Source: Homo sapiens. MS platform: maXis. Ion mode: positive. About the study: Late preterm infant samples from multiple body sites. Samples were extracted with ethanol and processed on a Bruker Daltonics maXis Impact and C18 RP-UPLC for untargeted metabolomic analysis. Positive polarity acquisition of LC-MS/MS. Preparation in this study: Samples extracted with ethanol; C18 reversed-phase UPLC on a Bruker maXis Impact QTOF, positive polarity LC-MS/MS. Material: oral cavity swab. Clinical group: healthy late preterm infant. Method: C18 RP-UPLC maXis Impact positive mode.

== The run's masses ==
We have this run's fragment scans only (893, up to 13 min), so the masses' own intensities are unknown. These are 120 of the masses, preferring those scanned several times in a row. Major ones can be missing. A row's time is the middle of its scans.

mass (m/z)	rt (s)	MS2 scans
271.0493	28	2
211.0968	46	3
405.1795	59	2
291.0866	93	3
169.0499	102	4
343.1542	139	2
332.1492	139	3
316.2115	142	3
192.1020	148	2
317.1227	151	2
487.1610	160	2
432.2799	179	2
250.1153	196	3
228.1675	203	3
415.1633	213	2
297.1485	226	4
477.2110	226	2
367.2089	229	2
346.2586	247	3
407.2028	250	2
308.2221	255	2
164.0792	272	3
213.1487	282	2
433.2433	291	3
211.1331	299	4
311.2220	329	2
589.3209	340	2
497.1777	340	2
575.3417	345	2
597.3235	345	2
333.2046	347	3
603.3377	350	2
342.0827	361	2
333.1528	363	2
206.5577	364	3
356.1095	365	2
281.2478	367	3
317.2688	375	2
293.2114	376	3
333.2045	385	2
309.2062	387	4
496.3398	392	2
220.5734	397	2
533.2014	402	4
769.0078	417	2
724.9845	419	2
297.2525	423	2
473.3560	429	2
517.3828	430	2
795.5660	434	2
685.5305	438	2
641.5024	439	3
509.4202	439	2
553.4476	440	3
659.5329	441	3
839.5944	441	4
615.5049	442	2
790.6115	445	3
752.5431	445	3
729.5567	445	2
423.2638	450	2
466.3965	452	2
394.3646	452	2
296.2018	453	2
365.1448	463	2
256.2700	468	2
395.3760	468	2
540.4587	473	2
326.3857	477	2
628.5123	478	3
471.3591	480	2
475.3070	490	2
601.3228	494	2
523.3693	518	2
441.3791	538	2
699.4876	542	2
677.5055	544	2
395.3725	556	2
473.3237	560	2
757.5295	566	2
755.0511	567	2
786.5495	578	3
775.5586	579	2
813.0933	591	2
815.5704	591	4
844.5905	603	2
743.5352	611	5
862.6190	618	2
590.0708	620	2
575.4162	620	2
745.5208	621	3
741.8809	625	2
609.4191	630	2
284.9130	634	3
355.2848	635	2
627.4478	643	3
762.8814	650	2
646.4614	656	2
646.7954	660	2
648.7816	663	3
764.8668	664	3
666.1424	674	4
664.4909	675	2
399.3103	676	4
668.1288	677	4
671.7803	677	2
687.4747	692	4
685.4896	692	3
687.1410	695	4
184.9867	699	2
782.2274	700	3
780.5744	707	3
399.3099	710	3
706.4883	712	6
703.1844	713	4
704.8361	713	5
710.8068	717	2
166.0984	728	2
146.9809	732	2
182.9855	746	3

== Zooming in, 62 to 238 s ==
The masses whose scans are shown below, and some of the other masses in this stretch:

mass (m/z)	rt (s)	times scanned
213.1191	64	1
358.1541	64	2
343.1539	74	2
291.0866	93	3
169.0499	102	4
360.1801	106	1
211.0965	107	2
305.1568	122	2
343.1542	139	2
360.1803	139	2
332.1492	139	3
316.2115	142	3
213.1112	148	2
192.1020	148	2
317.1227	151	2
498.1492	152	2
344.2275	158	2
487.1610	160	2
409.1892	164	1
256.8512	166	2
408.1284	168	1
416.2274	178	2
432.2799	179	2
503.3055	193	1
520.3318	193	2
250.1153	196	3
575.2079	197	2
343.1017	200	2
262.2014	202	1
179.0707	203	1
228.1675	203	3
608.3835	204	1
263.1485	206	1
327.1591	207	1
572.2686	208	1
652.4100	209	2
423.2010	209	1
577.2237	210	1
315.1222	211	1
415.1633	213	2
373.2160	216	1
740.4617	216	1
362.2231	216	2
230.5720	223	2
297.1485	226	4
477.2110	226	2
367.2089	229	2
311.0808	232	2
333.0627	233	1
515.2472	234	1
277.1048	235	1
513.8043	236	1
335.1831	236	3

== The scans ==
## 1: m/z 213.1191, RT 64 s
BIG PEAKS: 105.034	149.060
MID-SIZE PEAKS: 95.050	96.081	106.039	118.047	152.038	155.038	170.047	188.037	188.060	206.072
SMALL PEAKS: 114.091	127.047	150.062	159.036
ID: Not annotated.

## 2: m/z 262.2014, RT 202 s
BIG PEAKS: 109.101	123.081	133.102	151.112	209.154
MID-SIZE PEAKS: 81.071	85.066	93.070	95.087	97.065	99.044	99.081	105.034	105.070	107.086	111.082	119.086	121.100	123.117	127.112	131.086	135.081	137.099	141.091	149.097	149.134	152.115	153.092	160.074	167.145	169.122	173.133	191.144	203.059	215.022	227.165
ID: Ion C13H28NO4+, likely [M+NH4]+ of C13H24O4; structure open. Confidence 0.86.
Assigned peaks:
81.071: C6H9+
85.066: C5H9O+
93.070: C7H9+
97.065: C6H9O+
99.044: C5H7O2+
99.081: C6H11O+
105.034: C7H5O+
105.070: C8H9+
107.086: C8H11+
109.101: C8H13+
119.086: C9H11+
123.081: C8H11O+
123.117: C9H15+
127.112: C8H15O+
131.086: C10H11+
133.102: C10H13+
135.081: C9H11O+
141.091: C8H13O2+
149.097: C10H13O+
149.134: C11H17+
151.112: C10H15O+
169.122: C10H17O2+
173.133: C13H17+
191.144: C13H19O+
209.154: C13H21O2+
227.165: C13H23O3+

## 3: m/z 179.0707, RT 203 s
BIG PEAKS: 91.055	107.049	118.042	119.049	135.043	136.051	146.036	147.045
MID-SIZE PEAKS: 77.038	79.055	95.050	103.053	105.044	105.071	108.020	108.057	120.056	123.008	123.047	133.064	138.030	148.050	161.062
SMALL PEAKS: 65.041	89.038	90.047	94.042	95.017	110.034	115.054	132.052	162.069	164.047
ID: Ion C10H11O3+, likely [M+H]+ of C10H10O3; structure open. Confidence 0.93.
Assigned peaks:
79.055: C6H7+
89.038: C7H5+
91.055: C7H7+
95.050: C6H7O+
105.071: C8H9+
107.049: C7H7O+
108.020: C6H4O2+•
108.057: C7H8O+•
115.054: C9H7+
118.042: C8H6O+•
119.049: C8H7O+
136.051: C8H8O2+•
146.036: C9H6O2+•
147.045: C9H7O2+
Chance of each structure for C10H10O3 [M+H]+:
Coniferyl aldehyde, COc1cc(C=CC=O)ccc1O: 15%
3-(3-hydroxy-4-methoxyphenyl)prop-2-enal, COc1ccc(C=CC=O)cc1O: 14%
3-(2-hydroxy-3-methoxyphenyl)prop-2-enal, COc1cccc(C=CC=O)c1O: 5%
3-(3-hydroxy-2-methoxyphenyl)prop-2-enal, COc1c(O)cccc1C=CC=O: 4%
not listed: 62%

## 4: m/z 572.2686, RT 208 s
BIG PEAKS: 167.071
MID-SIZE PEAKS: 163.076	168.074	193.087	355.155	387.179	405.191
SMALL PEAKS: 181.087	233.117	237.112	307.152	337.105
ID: Tentatively Ssioriside, COc1cc(CC(CO)C(COC2OCC(O)C(O)C2O)Cc2cc(OC)c(O)c(OC)c2)cc(OC)c1O or a related isomer (C27H38O12, [M+NH4]+). Confidence 0.67. Class: Lignan glycosides.
Assigned peaks:
163.076: C10H11O2+
167.071: C9H11O3+
181.087: C10H13O3+
193.087: C11H13O3+
233.117: C14H17O3+
237.112: C13H17O4+
405.191: C22H29O7+

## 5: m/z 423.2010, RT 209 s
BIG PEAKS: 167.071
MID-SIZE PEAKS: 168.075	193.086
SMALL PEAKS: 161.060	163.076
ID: [M+H]+ of C22H30O8; best candidate, uncertain: 5,5'-Dimethoxysecoisolariciresinol, COc1cc(CC(CO)C(CO)Cc2cc(OC)c(O)c(OC)c2)cc(OC)c1O. Confidence 0.58. Class: Dibenzylbutane lignans.
Assigned peaks:
161.060: C10H9O2+
163.076: C10H11O2+
167.071: C9H11O3+
193.086: C11H13O3+
Chance of each structure for C22H30O8 [M+H]+:
5,5'-Dimethoxysecoisolariciresinol, COc1cc(CC(CO)C(CO)Cc2cc(OC)c(O)c(OC)c2)cc(OC)c1O: 58%
COc1cc(CC(O)C(O)CC(O)CCc2cc(OC)c(O)c(OC)c2)ccc1O: 4%
not listed: 38%

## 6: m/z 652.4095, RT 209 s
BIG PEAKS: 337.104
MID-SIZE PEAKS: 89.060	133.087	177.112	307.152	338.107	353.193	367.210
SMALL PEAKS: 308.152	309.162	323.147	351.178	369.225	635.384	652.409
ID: Composition C28H62NO15+; not identified further.

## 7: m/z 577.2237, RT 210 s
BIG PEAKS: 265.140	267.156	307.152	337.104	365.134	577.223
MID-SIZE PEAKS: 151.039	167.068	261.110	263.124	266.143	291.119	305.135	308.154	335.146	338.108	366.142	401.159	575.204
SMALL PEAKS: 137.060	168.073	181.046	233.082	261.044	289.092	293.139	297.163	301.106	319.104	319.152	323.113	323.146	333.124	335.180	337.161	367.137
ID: Appears at about the same time as scan 4, and the two masses fit one molecule, C27H38O12, as [M+NH4]+ there and [M+Na]+ here. So this ion is probably C27H38NaO12+.
Assigned peaks:
137.060: C8H9O2+
151.039: C8H7O3+
167.068: C7H12NaO3+
233.082: C13H13O4+
261.110: C13H18NaO4+
265.140: C13H22NaO4+
267.156: C13H24NaO4+
301.106: C15H18NaO5+
305.135: C24H17+
307.152: C15H24NaO5+
319.104: C13H19O9+
319.152: C16H24NaO5+
323.113: C16H19O7+
323.146: C15H24NaO6+
335.146: C16H24NaO6+
337.104: C18H18NaO5+
577.223: C27H38NaO12+ precursor

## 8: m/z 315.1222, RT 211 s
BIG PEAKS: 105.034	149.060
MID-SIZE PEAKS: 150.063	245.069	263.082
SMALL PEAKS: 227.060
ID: [M+H]+ of C18H18O5; best candidate, uncertain: Diethylene glycol dibenzoate, O=C(OCCOCCOC(=O)c1ccccc1)c1ccccc1. Confidence 0.55.
Assigned peaks:
105.034: C7H5O+
149.060: C9H9O2+
Chance of each structure for C18H18O5 [M+H]+:
Diethylene glycol dibenzoate, O=C(OCCOCCOC(=O)c1ccccc1)c1ccccc1: 55%
not listed: 45%

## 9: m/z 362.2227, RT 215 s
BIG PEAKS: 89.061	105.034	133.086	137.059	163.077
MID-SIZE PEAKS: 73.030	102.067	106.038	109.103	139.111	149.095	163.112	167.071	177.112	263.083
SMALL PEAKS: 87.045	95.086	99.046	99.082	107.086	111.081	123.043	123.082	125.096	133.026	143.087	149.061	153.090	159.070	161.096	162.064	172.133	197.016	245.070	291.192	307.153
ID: Low-mass fragments fit 143.087 C11H11+, 111.081 C7H11O+, 107.086 C8H11+, 95.086 C7H11+, 89.061 C4H9O2+, 87.045 C4H7O2+.

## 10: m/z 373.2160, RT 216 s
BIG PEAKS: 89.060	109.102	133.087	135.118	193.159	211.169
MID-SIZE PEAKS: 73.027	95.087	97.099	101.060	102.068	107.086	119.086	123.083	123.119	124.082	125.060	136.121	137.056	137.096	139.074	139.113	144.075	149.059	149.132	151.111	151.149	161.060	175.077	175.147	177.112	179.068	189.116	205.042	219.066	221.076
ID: Candidate ion formulas, none certain: C18H33N2O4S+, score 0.16. Low-mass fragments fit 151.149 C11H19+, 149.132 C11H17+, 139.113 C9H15O+, 135.118 C10H15+, 133.087 C6H13O3+, 119.086 C9H11+, 109.102 C8H13+, 107.086 C8H11+, 95.087 C7H11+, 89.060 C4H9O2+.

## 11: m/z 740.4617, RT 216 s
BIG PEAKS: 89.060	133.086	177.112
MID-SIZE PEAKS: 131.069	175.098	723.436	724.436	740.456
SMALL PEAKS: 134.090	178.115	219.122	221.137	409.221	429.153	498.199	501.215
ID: [M+NH4]+ of C32H66O17; best candidate, uncertain: HO-PEG16-OH, OCCOCCOCCOCCOCCOCCOCCOCCOCCOCCOCCOCCOCCOCCOCCOCCO. Confidence 0.67. Class: Organooxygen compounds.
Assigned peaks:
89.060: C4H9O2+
133.086: C6H13O3+
175.098: C8H15O4+
177.112: C8H17O4+
219.122: C10H19O5+
723.436: C32H67O17+
724.436: C31H66NO17+
Chance of each structure for C32H66O17 [M+NH4]+:
HO-PEG16-OH, OCCOCCOCCOCCOCCOCCOCCOCCOCCOCCOCCOCCOCCOCCOCCOCCO: 67%
not listed: 33%

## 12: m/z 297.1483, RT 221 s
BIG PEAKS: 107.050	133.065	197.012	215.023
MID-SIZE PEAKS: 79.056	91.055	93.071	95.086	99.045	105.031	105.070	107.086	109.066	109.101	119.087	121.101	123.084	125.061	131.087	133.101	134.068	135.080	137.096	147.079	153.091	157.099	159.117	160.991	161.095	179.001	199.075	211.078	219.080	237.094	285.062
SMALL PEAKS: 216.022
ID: Ion C19H21O3+, likely [M+H]+ of C19H20O3; structure open. A better scan would help confirm this. Confidence 0.81.
Assigned peaks:
91.055: C7H7+
95.086: C7H11+
99.045: C5H7O2+
105.070: C8H9+
107.050: C7H7O+
107.086: C8H11+
109.066: C7H9O+
109.101: C8H13+
121.101: C9H13+
125.061: C7H9O2+
131.087: C10H11+
133.065: C9H9O+
133.101: C10H13+
135.080: C9H11O+
137.096: C9H13O+
153.091: C9H13O2+
159.117: C12H15+
199.075: C13H11O2+
219.080: C16H11O+

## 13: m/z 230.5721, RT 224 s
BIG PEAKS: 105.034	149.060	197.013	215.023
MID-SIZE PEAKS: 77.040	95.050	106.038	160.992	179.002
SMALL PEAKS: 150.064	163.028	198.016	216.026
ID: Not annotated.

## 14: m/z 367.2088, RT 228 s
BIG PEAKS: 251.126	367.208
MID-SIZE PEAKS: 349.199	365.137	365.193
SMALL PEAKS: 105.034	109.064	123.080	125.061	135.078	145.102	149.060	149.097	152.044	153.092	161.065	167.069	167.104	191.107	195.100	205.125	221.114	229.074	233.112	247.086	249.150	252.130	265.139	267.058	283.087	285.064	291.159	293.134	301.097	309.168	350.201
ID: Best ion formula, uncertain: C18H32NaO6+. A better scan would help confirm this. Confidence 0.80.
Assigned peaks:
105.034: C7H5O+
109.064: C7H9O+
135.078: C7H12NaO+
145.102: C11H13+
149.060: C9H9O2+
149.097: C10H13O+
153.092: C9H13O2+
167.069: C7H12NaO3+
167.104: C8H16NaO2+
191.107: C12H15O2+
195.100: C9H16NaO3+
249.150: C15H21O3+
251.126: C12H20NaO4+
309.168: C15H26NaO5+
349.199: C18H30NaO5+
367.208: C18H32NaO6+ precursor

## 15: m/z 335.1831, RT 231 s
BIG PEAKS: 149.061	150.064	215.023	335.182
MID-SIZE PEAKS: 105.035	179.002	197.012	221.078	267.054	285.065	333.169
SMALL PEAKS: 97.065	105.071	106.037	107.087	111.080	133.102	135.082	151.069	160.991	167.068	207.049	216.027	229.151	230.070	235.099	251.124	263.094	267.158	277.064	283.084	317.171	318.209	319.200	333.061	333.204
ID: Best ion formula, uncertain: C17H28NaO5+. This spectrum alone may not be enough to confirm it.

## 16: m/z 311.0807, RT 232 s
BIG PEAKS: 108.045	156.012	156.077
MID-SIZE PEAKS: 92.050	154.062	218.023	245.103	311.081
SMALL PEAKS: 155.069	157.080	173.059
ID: [M+H]+ of C12H14N4O4S, probably Sulfadimethoxine, COc1cc(NS(=O)(=O)c2ccc(N)cc2)nc(OC)n1. Confidence 0.79. Class: Benzene and substituted derivatives.
Assigned peaks:
92.050: C6H6N+ from *c1ccc(N)cc1
108.045: C6H6NO+
154.062: C6H8N3O2+ from *Nc1cc(OC)nc(OC)n1
156.012: C6H6NO2S+ from *S(=O)(=O)c1ccc(N)cc1
156.077: C6H10N3O2+ from *Nc1cc(OC)nc(OC)n1
218.023: C6H8N3O4S+ from *S(=O)(=O)Nc1cc(OC)nc(OC)n1
245.103: C12H13N4O2+
311.081: C12H15N4O4S+ precursor
Chance of each structure for C12H14N4O4S [M+H]+:
Sulfadimethoxine, COc1cc(NS(=O)(=O)c2ccc(N)cc2)nc(OC)n1: 79%
sulphamoprine, COc1cc(OC)nc(NS(=O)(=O)c2ccc(N)cc2)n1: 9%
Sulfadoxine, COc1ncnc(NS(=O)(=O)c2ccc(N)cc2)c1OC: 5%
not listed: 7%

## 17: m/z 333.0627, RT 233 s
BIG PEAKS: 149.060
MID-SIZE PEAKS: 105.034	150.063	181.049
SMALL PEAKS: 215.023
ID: Elutes with scan 16, and the two masses fit one molecule, C12H14N4O4S, as [M+H]+ there and [M+Na]+ here. [M+Na]+ of C12H14N4O4S; best candidate, uncertain: Sulfadimethoxine, COc1cc(NS(=O)(=O)c2ccc(N)cc2)nc(OC)n1. Confidence 0.69. Class: Benzene and substituted derivatives. This ion alone may not settle the call.
Assigned peaks:
105.034: C7H5O+
149.060: C9H9O2+

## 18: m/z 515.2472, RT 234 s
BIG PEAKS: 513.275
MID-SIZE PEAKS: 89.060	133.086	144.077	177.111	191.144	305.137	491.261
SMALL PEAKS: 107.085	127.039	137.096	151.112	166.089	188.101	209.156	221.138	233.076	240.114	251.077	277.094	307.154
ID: Best ion formula, uncertain: C25H39O11+. A better scan would help confirm this.

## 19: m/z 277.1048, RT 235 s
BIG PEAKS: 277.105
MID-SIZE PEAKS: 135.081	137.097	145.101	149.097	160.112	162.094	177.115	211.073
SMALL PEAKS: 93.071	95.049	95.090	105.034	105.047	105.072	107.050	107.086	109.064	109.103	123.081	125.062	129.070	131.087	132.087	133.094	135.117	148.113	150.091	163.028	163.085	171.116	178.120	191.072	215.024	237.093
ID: Best ion formula, uncertain: C13H18NaO5+.

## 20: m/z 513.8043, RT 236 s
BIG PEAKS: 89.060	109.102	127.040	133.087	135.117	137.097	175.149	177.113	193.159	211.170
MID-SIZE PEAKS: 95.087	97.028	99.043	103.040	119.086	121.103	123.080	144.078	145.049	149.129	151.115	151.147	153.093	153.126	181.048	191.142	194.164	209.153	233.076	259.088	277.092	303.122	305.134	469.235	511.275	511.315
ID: Low-mass fragments fit 149.129 C6H17N2O2+, 135.117 C10H15+, 119.086 C9H11+, 109.102 C8H13+, 89.060 C4H9O2+.

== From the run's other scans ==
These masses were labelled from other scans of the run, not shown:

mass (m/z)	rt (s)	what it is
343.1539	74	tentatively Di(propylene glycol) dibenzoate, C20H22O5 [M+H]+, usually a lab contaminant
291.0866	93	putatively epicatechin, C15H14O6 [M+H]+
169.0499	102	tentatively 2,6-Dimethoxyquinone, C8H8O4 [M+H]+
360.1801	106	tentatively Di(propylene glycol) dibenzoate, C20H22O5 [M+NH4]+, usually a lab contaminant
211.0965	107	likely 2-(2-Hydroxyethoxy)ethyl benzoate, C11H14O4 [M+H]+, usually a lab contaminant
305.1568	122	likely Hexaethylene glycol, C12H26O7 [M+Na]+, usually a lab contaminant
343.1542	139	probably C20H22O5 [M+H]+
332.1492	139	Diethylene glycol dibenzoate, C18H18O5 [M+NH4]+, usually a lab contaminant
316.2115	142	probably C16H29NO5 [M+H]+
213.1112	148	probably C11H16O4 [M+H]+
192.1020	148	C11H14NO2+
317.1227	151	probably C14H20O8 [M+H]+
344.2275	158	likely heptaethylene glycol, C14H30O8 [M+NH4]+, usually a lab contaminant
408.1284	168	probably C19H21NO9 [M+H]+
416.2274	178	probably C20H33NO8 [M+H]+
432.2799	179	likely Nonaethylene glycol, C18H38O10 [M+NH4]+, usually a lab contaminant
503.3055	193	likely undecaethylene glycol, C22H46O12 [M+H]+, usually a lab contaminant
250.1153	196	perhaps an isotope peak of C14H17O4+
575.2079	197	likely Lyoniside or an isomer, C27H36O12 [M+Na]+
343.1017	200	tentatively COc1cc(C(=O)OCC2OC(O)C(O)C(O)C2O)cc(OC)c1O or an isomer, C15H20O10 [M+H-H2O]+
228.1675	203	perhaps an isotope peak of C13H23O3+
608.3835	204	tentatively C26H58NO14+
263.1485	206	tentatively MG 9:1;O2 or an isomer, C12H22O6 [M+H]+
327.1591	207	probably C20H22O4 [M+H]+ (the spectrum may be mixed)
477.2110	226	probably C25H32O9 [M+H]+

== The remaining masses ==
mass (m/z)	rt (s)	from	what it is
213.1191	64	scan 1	unknown
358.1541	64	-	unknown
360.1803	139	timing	probably [M+NH4]+ of the molecule that gives 343.1542 (C20H22O5)
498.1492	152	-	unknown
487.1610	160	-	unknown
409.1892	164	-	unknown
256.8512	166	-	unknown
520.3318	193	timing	probably [M+NH4]+ of the molecule that gives 503.3055 (likely undecaethylene glycol), usually a lab contaminant
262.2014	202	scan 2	probably C13H24O4 [M+NH4]+
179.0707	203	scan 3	probably C10H10O3 [M+H]+
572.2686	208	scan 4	tentatively Ssioriside or an isomer, C27H38O12 [M+NH4]+
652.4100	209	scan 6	probably C28H62NO15+
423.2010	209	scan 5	tentatively 5,5'-Dimethoxysecoisolariciresinol, C22H30O8 [M+H]+
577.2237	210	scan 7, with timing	probably [M+Na]+ of the molecule that gives 572.2686 (tentatively Ssioriside or an isomer)
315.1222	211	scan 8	tentatively Diethylene glycol dibenzoate, C18H18O5 [M+H]+, usually a lab contaminant
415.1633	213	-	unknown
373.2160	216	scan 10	unknown
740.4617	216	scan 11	tentatively HO-PEG16-OH, C32H66O17 [M+NH4]+, usually a lab contaminant
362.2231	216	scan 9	unknown
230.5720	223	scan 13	unknown
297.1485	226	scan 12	probably C19H20O3 [M+H]+
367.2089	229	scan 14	tentatively C18H32NaO6+
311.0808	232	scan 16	likely Sulfadimethoxine, C12H14N4O4S [M+H]+, often an added standard
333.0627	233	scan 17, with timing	probably [M+Na]+ of the molecule that gives 311.0808 (likely Sulfadimethoxine), often an added standard
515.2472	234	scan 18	tentatively C25H39O11+
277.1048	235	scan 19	tentatively C13H18NaO5+
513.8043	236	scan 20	unknown
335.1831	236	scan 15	tentatively C17H28NaO5+

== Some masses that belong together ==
- At 139 s, 2 masses probably come from one molecule, C20H22O5: 343.1542 [M+H]+ and 360.1803 [M+NH4]+.
- At 193 s, 2 masses probably come from one molecule, likely undecaethylene glycol (C22H46O12), usually a lab contaminant: 503.3055 [M+H]+ and 520.3318 [M+NH4]+.
- At 208 s, 2 masses probably come from one molecule, tentatively Ssioriside or an isomer (C27H38O12): 572.2686 [M+NH4]+ and 577.2237 [M+Na]+.
- At 232 s, 2 masses probably come from one molecule, likely Sulfadimethoxine (C12H14N4O4S), often an added standard: 311.0808 [M+H]+ and 333.0627 [M+Na]+.